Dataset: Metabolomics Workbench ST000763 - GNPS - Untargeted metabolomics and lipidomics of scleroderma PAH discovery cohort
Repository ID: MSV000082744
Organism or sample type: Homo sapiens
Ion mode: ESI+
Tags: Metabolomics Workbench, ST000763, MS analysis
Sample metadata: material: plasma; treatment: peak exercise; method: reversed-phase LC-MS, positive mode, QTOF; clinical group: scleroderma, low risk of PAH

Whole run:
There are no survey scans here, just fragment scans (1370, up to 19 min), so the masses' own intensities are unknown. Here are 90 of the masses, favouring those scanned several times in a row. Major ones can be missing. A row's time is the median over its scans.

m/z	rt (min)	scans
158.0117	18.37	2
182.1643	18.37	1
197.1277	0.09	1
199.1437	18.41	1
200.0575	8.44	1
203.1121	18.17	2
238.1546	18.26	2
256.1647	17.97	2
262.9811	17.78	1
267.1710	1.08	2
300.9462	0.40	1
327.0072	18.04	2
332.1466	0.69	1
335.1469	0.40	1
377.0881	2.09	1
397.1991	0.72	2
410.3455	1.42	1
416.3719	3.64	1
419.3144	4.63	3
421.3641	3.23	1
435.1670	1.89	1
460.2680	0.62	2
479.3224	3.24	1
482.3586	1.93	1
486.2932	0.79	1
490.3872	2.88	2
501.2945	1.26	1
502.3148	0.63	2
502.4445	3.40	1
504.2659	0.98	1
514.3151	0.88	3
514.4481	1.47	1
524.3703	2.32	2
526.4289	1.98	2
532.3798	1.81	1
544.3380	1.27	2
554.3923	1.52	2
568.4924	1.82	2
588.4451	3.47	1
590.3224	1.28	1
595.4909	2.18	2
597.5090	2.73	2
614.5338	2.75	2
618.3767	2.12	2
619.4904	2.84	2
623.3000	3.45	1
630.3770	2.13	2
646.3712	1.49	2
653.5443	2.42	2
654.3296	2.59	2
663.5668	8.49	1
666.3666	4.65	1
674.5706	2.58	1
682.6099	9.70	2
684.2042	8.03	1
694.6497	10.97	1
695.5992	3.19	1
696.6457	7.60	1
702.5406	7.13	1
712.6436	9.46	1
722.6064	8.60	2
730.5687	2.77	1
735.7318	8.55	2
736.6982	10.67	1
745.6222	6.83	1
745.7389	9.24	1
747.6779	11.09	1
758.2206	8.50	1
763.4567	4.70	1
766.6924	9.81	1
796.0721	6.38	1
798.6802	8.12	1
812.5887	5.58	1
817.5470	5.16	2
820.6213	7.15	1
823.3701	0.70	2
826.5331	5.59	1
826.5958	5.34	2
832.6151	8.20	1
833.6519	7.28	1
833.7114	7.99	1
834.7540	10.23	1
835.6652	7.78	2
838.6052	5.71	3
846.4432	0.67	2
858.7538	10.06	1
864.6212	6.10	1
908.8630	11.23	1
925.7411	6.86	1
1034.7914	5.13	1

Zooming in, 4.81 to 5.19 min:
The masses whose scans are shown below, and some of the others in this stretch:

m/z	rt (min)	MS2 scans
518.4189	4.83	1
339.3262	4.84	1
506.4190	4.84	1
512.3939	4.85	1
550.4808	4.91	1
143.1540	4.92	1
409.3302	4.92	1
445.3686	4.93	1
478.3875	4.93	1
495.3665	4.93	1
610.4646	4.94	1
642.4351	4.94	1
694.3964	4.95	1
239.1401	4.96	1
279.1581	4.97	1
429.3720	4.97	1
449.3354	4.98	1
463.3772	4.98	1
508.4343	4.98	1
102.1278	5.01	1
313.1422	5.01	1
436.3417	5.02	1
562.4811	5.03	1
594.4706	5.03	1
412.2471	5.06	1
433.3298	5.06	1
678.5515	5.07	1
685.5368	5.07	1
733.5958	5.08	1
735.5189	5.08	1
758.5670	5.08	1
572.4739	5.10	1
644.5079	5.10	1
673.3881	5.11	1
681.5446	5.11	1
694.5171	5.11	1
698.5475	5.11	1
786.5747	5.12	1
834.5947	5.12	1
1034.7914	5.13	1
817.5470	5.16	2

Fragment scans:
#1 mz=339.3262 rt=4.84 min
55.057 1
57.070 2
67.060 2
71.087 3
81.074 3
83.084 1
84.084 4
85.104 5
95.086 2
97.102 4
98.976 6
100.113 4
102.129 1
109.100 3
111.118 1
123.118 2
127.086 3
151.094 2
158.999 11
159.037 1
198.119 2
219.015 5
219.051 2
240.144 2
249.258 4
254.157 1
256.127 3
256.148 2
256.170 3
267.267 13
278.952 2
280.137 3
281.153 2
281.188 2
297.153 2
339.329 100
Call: By mass alone: 123.118 C9H15+, 102.129 C6H16N+, 95.086 C7H11+, 57.070 C4H9+.

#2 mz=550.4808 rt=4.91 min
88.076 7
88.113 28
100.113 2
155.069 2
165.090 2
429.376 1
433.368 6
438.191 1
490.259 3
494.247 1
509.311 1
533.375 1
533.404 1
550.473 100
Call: Tentative formulas, best first: C34H64NO4+ 0.71. If C34H64NO4+: fragment formulas: 433.368 C28H49O3+, 165.090 C10H13O2+.

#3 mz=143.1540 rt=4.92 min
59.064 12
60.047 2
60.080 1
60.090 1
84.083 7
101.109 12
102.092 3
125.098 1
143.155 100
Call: Ion formula probably C8H19N2+. This ion alone may not settle the call.

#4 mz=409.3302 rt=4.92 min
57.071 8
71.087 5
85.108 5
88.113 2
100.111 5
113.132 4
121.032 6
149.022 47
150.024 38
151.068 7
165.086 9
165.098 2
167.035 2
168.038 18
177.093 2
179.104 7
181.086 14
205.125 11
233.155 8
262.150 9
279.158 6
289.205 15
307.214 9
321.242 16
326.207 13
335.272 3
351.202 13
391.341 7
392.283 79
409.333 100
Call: Ion formula probably C25H45O4+. This scan alone may not settle the call.

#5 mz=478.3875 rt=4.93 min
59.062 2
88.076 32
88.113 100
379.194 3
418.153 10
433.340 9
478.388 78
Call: Ion formula probably C29H52NO4+. This scan alone may not settle the call.
Assigned peaks:
  478.388 = precursor
  88.113 = C5H14N+
  88.076 = C4H10NO+

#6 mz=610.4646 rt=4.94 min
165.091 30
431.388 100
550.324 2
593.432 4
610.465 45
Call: [M+NH4]+ of C35H60O7; a weak lead is Cc1c(C)c2c(c(C)c1OC1OC(CO)C(O)C(O)C1O)CCC(C)(CCCC(C)CCCC(C)CCCC(C)C)O2 or something close to it. Class: Prenol lipids.
Assigned peaks:
  610.465 = precursor
  431.388 = C29H51O2+
  165.091 = C10H13O2+

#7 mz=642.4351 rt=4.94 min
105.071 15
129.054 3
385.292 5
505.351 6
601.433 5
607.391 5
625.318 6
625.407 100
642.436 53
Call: Ion formula probably C38H60NO7+.
Candidates for C38H56O7 [M+NH4]+, with the chance of each:
  10% CCCCCCCCCCCCCCCC(=O)OCC(O)C1OC(c2ccc(C)cc2)OC2COC(c3ccc(C)cc3)OC21 (in silico)
  90% something else
Assigned peaks:
  642.436 = precursor
  625.407 = C38H57O7+ (loss of NH3)
  505.351 = C30H49O6+
  105.071 = C8H9+

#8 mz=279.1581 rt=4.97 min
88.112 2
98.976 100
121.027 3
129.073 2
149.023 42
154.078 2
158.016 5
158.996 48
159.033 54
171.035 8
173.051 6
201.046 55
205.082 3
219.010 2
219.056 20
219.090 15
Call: Reads as calcium adduct ion (CaC10H27N2O4+).

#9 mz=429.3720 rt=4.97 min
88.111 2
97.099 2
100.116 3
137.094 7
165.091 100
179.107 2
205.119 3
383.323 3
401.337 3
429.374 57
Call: Composition C29H49O2+; not identified further. This scan alone may not settle the call.
Assigned peaks:
  429.374 = precursor
  165.091 = C10H13O2+

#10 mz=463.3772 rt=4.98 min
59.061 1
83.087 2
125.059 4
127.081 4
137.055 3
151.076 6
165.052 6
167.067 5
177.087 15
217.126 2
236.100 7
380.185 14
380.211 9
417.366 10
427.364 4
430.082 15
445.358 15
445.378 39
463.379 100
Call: Composition C29H51O4+; not identified further. This scan alone may not settle the call.

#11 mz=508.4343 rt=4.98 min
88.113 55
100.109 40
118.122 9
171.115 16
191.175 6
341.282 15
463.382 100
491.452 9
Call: By mass alone: 118.122 C6H16NO+, 88.113 C5H14N+.

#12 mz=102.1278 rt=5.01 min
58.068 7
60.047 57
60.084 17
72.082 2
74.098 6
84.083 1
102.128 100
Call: Ion formula probably C6H16N+.

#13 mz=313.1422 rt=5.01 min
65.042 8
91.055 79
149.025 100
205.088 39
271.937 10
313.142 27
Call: Ion formula probably C19H21O4+. This scan alone may not settle the call. Much of the strong signal is not assigned to this ion.

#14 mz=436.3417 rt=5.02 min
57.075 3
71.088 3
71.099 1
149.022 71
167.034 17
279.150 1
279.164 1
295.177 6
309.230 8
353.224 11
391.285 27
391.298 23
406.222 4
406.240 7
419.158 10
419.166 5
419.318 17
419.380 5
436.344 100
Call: Composition C26H46NO4+; not identified further. This scan alone may not settle the call.

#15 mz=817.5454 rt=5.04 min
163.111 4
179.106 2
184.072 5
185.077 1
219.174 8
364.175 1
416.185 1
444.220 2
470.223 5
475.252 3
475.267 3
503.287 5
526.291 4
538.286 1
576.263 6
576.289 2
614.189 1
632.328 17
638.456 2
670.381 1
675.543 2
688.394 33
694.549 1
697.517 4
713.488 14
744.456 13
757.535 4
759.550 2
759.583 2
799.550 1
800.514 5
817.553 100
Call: Ion formula probably C48H73N4O7+. This scan alone may not settle the call.
Assigned peaks:
  817.553 = precursor
  757.535 = C47H71N3O5+•
  744.456 = C44H62N3O7+ (loss of C4H11N)
  688.394 = C40H54N3O7+
  526.291 = C29H40N3O6+
  503.287 = C26H39N4O6+
  219.174 = C15H23O+
  184.072 = C7H10N3O3+
  179.106 = C11H15O2+
  163.111 = C11H15O+

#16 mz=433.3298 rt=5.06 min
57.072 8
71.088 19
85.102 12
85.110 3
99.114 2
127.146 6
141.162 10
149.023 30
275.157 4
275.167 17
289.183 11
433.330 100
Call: Composition C27H45O4+; not identified further. This scan alone may not settle the call.

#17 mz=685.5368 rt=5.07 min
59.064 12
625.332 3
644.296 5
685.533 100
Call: Ion formula probably C38H73N2O8+. This ion alone may not settle the call.

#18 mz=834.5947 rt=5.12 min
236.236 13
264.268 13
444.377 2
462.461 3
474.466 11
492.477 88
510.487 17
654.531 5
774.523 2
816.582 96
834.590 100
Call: Tentatively the lipid Hex2Cer 32:1;O2 (C44H83NO13, [M+H]+).
Assigned peaks:
  834.590 = precursor
  816.582 = C44H82NO12+ (loss of H2O)
  654.531 = C38H72NO7+
  510.487 = C32H64NO3+
  492.477 = C32H62NO2+
  474.466 = C32H60NO+
  264.268 = C18H34N+
  236.236 = C16H30N+

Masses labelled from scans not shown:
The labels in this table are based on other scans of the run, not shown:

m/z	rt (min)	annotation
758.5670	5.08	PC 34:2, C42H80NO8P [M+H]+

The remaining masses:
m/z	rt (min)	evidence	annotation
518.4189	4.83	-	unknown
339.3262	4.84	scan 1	unknown
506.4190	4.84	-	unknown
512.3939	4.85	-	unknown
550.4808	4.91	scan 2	unknown
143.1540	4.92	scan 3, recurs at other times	tentatively C8H19N2+ (perhaps background, or a peak's tail)
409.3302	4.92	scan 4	tentatively C25H45O4+
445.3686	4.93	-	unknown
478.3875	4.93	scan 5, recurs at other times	tentatively C29H52NO4+ (perhaps background, or a peak's tail)
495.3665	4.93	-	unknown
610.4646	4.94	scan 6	tentatively Cc1c(C)c2c(c(C)c1OC1OC(CO)C(O)C(O)C1O)CCC(C)(CCCC(C)CCCC(C)CCCC(C)C)O2 or an isomer, C35H60O7 [M+NH4]+
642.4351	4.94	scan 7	tentatively C38H60NO7+
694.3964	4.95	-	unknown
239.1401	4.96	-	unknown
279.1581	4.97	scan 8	probably a calcium adduct ion
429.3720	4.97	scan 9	probably C29H49O2+
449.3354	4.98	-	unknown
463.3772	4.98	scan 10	probably C29H51O4+
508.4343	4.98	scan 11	unknown
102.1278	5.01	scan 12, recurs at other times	tentatively C6H16N+ (perhaps background, or a peak's tail)
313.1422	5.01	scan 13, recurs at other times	tentatively C19H21O4+ (the spectrum may be mixed) (perhaps background, or a peak's tail)
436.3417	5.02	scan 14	probably C26H46NO4+
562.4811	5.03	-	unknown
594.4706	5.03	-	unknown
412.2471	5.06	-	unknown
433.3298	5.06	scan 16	probably C27H45O4+
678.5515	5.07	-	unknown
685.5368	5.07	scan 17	tentatively C38H73N2O8+
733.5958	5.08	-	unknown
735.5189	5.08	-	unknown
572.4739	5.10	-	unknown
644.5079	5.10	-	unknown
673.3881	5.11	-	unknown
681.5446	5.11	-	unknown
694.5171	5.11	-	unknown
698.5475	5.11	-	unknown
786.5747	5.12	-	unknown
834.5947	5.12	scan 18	tentatively Hex2Cer 32:1;O2, C44H83NO13 [M+H]+
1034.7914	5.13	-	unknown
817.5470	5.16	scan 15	tentatively C48H73N4O7+